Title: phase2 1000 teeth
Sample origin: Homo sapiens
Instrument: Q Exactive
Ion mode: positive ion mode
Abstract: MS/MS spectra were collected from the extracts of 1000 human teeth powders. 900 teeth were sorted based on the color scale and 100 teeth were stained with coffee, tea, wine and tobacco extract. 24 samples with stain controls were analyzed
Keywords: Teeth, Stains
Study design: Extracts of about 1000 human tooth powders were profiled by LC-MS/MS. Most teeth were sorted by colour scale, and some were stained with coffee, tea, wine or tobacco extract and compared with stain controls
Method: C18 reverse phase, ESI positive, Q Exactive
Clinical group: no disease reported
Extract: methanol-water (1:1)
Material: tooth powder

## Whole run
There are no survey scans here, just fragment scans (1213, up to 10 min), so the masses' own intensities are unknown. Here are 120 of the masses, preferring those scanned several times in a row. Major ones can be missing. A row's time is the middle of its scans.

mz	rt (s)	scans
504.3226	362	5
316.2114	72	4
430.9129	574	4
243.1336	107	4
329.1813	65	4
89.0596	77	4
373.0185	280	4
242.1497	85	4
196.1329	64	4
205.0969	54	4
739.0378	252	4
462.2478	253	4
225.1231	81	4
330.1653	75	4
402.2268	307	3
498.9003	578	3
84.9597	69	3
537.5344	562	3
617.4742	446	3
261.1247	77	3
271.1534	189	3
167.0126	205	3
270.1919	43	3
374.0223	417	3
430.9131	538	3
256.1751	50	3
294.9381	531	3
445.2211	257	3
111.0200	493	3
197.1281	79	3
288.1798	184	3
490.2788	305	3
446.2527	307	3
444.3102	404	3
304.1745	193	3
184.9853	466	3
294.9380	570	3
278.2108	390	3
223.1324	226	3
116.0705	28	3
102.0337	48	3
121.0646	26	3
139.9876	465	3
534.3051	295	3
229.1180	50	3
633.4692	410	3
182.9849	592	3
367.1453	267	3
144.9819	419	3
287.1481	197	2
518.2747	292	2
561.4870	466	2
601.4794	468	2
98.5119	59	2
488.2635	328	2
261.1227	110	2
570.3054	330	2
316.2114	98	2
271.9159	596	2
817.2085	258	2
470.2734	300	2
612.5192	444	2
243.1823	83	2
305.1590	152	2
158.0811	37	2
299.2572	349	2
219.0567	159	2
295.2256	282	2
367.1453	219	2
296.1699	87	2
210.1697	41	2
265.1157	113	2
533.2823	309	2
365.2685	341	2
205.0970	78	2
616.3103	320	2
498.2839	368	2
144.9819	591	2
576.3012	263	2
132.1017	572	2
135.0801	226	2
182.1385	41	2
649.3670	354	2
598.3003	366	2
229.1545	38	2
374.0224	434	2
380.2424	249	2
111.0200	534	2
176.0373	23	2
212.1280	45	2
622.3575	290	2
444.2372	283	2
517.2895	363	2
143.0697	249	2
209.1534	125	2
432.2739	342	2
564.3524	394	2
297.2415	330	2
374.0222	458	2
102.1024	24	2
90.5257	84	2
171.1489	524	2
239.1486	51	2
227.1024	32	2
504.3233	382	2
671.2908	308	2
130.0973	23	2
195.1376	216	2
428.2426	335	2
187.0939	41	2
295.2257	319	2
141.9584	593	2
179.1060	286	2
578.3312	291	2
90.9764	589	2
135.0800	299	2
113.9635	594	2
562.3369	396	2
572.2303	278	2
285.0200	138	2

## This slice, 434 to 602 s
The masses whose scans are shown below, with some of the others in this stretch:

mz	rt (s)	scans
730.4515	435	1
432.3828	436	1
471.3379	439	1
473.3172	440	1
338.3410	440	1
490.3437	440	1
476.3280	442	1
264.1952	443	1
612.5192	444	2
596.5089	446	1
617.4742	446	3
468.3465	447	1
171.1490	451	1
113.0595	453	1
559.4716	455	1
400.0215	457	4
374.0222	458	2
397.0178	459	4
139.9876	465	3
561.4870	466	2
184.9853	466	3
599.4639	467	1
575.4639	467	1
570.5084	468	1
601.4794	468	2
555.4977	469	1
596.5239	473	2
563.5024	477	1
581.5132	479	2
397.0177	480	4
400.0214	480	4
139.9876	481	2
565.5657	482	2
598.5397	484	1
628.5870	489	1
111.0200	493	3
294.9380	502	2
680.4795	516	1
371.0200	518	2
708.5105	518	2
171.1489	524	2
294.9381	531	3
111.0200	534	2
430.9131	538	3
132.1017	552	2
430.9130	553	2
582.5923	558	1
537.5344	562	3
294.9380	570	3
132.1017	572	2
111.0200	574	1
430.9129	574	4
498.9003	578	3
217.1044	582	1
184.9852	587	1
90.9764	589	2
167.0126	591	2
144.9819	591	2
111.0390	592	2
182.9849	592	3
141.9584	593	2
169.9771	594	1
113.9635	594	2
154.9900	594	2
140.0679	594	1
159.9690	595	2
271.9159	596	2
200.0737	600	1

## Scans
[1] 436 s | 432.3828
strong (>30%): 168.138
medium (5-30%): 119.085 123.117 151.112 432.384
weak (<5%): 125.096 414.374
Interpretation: The ion is C28H50NO2+.
Peaks: 432.384 = C28H50NO2+ (precursor) | 414.374 = C28H48NO+ (H2O lost) | 168.138 = C10H18NO+ | 151.112 = C10H15O+ | 125.096 = C8H13O+ | 123.117 = C9H15+ | 119.085 = C9H11+

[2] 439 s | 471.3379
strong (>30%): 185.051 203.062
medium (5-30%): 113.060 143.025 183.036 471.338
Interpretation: Low-mass fragments fit 113.060 C6H9O2+. Ranked ion formulas (unconfirmed): C30H48O2P+ 0.25.

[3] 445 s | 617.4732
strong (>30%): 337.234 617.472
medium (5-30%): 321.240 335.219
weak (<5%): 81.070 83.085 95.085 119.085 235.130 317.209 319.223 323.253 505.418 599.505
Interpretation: Ion C36H66NaO6+, likely [M+Na]+ of C36H66O6; structure open.
Peaks: 617.472 = C36H66NaO6+ (precursor) | 337.234 = C18H34NaO4+ | 335.219 = C18H32NaO4+ | 321.240 = C18H34NaO3+ | 319.223 = C18H32NaO3+ | 317.209 = C18H30NaO3+ | 235.130 = C12H20NaO3+ | 119.085 = C9H11+ | 95.085 = C7H11+ | 83.085 = C6H11+ | 81.070 = C6H9+

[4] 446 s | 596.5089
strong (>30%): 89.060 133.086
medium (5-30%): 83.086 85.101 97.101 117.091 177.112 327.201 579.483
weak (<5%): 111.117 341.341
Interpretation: Ion C32H70NO8+, likely [M+NH4]+ of C32H66O8; structure open. Class: Organooxygen compounds.
Ranked candidates for C32H66O8 [M+NH4]+: CCCCCCCCCCCCCCCCCCOCCOCCOCCOCCOCCOCCOCCO: 0.51 | not listed: 0.49
Peaks: 579.483 = C32H67O8+ (NH3 lost) | 327.201 = C14H31O8+ | 117.091 = C6H13O2+ | 111.117 = C8H15+ | 97.101 = C7H13+ | 85.101 = C6H13+ | 83.086 = C6H11+

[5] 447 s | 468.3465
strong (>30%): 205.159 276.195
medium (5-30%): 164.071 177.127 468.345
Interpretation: Ion C30H46NO3+, likely [M+H]+ of C30H45NO3; structure open.
Peaks: 468.345 = C30H46NO3+ (precursor) | 276.195 = C17H26NO2+ (C13H20O lost) | 205.159 = C14H21O+ | 177.127 = C12H17O+ | 164.071 = C9H10NO2+

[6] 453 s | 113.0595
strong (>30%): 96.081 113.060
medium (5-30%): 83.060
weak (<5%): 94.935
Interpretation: Best ion formula, uncertain: C6H9O2+.

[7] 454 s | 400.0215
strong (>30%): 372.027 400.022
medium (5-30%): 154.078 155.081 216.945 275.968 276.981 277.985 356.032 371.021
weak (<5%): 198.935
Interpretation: Mass differences fit CO to 372.027, CO2 to 356.032.

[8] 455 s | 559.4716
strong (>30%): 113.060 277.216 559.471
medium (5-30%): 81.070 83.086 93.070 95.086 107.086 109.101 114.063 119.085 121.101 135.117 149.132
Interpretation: The ion is C36H63O4+. Class: Fatty Acyls.
Peaks: 559.471 = C36H63O4+ (precursor) | 277.216 = C18H29O2+ | 149.132 = C11H17+ | 135.117 = C10H15+ | 121.101 = C9H13+ | 119.085 = C9H11+ | 113.060 = C6H9O2+ | 109.101 = C8H13+ | 107.086 = C8H11+ | 95.086 = C7H11+ | 93.070 = C7H9+ | 83.086 = C6H11+ | 81.070 = C6H9+

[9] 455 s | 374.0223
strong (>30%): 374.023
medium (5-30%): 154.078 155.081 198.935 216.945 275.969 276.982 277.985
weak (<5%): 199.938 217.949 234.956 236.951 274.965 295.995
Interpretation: Likely inorganic or metal-containing ion.

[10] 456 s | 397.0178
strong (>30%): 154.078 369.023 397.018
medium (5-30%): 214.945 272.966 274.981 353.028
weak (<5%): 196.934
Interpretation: Mass differences fit CO to 369.023, CO2 to 353.028. Ranked ion formulas (unconfirmed): C19H14BrN2O3+ 0.32.

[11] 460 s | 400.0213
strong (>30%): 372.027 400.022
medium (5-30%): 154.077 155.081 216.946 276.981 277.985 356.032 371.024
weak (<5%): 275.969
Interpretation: Mass differences fit CO to 372.027, CO2 to 356.032.

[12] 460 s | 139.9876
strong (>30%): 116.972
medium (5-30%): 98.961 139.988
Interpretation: Likely inorganic or metal-containing ion. A better scan would help confirm this.

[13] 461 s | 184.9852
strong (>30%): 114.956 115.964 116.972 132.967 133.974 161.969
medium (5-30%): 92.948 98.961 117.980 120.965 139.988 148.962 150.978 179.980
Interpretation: Likely inorganic or metal-containing ion.

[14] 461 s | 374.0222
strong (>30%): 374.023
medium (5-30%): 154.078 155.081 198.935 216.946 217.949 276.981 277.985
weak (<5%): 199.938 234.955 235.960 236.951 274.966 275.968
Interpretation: Likely inorganic or metal-containing ion.

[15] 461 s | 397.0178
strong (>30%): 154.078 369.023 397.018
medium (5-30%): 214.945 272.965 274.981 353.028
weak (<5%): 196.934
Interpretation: Mass differences fit CO to 369.023, CO2 to 353.028. Ranked ion formulas (unconfirmed): C19H14BrN2O3+ 0.32.

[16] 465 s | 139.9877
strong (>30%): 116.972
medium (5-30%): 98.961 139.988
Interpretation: Likely inorganic or metal-containing ion. A better scan would help confirm this.

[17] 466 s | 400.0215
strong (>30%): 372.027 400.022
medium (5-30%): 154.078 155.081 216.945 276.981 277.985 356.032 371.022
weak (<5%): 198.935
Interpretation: Mass differences fit CO to 372.027, CO2 to 356.032.

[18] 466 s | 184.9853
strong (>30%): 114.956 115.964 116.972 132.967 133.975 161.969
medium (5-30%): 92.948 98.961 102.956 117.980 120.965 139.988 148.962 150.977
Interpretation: Likely inorganic or metal-containing ion.

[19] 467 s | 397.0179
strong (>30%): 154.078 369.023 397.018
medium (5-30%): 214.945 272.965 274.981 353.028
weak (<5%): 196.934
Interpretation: Mass differences fit CO to 369.023, CO2 to 353.028. Ranked ion formulas (unconfirmed): C19H14BrN2O3+ 0.21.

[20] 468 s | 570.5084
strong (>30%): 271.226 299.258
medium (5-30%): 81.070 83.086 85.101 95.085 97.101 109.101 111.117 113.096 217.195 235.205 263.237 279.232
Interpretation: Ion C34H68NO5+, likely [M+NH4]+ of C34H64O5; structure open. Class: Glycerolipids.
Peaks: 299.258 = C18H35O3+ | 279.232 = C18H31O2+ | 271.226 = C16H31O3+ | 263.237 = C18H31O+ | 235.205 = C16H27O+ | 217.195 = C16H25+ | 113.096 = C7H13O+ | 111.117 = C8H15+ | 109.101 = C8H13+ | 97.101 = C7H13+ | 95.085 = C7H11+ | 85.101 = C6H13+ | 83.086 = C6H11+ | 81.070 = C6H9+

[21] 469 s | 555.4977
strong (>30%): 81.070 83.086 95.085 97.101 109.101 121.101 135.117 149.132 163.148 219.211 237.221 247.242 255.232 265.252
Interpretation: Ion C34H67O5+, likely [M+H]+ of C34H66O5; structure open.
Peaks: 265.252 = C18H33O+ | 255.232 = C16H31O2+ | 247.242 = C18H31+ | 237.221 = C16H29O+ | 219.211 = C16H27+ | 163.148 = C12H19+ | 149.132 = C11H17+ | 135.117 = C10H15+ | 121.101 = C9H13+ | 109.101 = C8H13+ | 97.101 = C7H13+ | 95.085 = C7H11+ | 83.086 = C6H11+ | 81.070 = C6H9+

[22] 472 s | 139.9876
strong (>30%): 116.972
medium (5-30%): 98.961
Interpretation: Likely inorganic or metal-containing ion.

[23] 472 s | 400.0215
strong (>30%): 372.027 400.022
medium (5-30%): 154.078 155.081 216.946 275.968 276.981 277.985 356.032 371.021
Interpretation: Mass differences fit CO to 372.027, CO2 to 356.032.

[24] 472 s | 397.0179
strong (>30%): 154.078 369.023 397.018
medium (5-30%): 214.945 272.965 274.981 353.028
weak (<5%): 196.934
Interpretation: Mass differences fit CO to 369.023, CO2 to 353.028. Ranked ion formulas (unconfirmed): C19H14BrN2O3+ 0.21.

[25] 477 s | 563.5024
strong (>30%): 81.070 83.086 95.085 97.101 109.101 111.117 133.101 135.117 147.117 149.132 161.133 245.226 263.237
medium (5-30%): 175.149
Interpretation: The ion is C36H67O4+.
Peaks: 263.237 = C18H31O+ | 245.226 = C18H29+ | 175.149 = C13H19+ | 161.133 = C12H17+ | 149.132 = C11H17+ | 147.117 = C11H15+ | 135.117 = C10H15+ | 133.101 = C10H13+ | 111.117 = C8H15+ | 109.101 = C8H13+ | 97.101 = C7H13+ | 95.085 = C7H11+ | 83.086 = C6H11+ | 81.070 = C6H9+

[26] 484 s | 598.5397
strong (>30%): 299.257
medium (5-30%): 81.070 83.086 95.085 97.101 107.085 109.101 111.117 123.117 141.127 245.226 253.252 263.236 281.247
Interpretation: Ion C36H72NO5+, likely [M+NH4]+ of C36H68O5; structure open.
Peaks: 299.257 = C18H35O3+ | 281.247 = C18H33O2+ | 263.236 = C18H31O+ | 253.252 = C17H33O+ | 245.226 = C18H29+ | 141.127 = C9H17O+ | 123.117 = C9H15+ | 111.117 = C8H15+ | 109.101 = C8H13+ | 107.085 = C8H11+ | 97.101 = C7H13+ | 95.085 = C7H11+ | 83.086 = C6H11+ | 81.070 = C6H9+

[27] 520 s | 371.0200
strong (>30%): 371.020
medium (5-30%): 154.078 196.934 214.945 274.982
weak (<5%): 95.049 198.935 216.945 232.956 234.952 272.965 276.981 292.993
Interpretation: Likely inorganic or metal-containing ion.

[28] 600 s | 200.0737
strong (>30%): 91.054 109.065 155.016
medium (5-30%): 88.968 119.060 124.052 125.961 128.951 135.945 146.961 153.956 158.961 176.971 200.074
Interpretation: The ion is C9H14NO2S+. A better scan would help confirm this.
Peaks: 200.074 = C9H14NO2S+ (precursor) | 155.016 = C7H7O2S+ (C2H7N lost) | 109.065 = C7H9O+ (C2H5NOS lost) | 91.054 = C7H7+ (C2H7NO2S lost) | 88.968 = C2HO2S+ (C7H13N lost)

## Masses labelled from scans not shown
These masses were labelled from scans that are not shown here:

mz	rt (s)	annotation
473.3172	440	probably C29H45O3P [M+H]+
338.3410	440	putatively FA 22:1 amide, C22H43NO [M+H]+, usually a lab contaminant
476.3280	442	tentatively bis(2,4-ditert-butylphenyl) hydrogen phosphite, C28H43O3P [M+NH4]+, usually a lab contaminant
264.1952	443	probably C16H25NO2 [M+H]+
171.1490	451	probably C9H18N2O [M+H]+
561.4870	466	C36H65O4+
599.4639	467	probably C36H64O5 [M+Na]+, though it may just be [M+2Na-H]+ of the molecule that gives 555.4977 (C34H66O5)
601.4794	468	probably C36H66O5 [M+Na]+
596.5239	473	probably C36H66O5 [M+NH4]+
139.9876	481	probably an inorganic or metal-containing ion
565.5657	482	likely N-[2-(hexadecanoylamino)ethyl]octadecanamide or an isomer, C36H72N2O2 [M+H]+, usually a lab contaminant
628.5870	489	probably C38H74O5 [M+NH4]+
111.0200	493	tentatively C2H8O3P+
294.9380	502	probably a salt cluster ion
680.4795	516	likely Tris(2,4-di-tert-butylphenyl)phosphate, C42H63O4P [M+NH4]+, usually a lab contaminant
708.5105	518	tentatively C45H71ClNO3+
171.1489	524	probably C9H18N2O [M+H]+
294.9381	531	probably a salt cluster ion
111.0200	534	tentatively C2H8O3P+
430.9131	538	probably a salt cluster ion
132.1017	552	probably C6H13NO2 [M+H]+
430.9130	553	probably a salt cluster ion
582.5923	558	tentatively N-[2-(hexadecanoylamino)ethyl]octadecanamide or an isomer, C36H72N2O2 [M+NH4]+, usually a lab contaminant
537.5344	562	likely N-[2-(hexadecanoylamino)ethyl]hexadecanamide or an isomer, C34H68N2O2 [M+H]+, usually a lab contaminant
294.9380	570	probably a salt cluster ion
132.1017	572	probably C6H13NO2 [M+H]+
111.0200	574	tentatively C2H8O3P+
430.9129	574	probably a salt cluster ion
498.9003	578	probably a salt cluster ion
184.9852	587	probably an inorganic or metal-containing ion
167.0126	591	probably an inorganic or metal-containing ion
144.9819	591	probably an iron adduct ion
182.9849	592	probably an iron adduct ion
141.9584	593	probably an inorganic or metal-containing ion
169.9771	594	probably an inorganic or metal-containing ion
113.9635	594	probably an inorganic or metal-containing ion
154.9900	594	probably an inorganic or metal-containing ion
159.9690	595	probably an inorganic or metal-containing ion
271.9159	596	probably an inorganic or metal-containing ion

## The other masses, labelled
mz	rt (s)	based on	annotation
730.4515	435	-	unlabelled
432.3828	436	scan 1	C28H50NO2+
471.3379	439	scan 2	unlabelled
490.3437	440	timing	probably [M+NH4]+ of the molecule that gives 473.3172 (C29H45O3P)
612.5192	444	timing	probably [M+NH4]+ of the molecule that gives 617.4742 (C36H66O6)
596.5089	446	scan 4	probably C32H66O8 [M+NH4]+
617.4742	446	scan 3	probably C36H66O6 [M+Na]+
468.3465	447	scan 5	probably C30H45NO3 [M+H]+
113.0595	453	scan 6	tentatively C6H9O2+
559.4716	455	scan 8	C36H63O4+
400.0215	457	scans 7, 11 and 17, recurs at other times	unlabelled (perhaps background, or a peak's tail)
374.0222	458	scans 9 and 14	probably an inorganic or metal-containing ion
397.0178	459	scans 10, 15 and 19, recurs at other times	unlabelled (perhaps background, or a peak's tail)
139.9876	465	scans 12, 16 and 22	probably an inorganic or metal-containing ion
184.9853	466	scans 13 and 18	probably an inorganic or metal-containing ion
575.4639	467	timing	probably [M+Na]+ of the molecule that gives 570.5084 (C34H64O5)
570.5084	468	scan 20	probably C34H64O5 [M+NH4]+
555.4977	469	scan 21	probably C34H66O5 [M+H]+
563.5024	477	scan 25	C36H67O4+
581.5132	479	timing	probably [M+H]+ of the molecule that gives 598.5397 (C36H68O5)
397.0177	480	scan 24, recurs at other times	unlabelled (perhaps background, or a peak's tail)
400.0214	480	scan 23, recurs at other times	unlabelled (perhaps background, or a peak's tail)
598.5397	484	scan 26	probably C36H68O5 [M+NH4]+
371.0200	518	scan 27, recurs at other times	probably an inorganic or metal-containing ion (perhaps background, or a peak's tail)
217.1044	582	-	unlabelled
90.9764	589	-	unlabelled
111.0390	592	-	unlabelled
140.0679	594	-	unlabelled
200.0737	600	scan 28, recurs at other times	probably C9H14NO2S+ (perhaps background, or a peak's tail)

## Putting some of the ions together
- At 440 s, 2 masses probably come from one molecule, C29H45O3P: 473.3172 [M+H]+ and 490.3437 [M+NH4]+.
- At 446 s, 2 masses probably come from one molecule, C36H66O6: 617.4742 [M+Na]+ and 612.5192 [M+NH4]+.
- At 468 s, 2 masses probably come from one molecule, C34H64O5: 570.5084 [M+NH4]+ and 575.4639 [M+Na]+.
- At 484 s, 2 masses probably come from one molecule, C36H68O5: 598.5397 [M+NH4]+ and 581.5132 [M+H]+.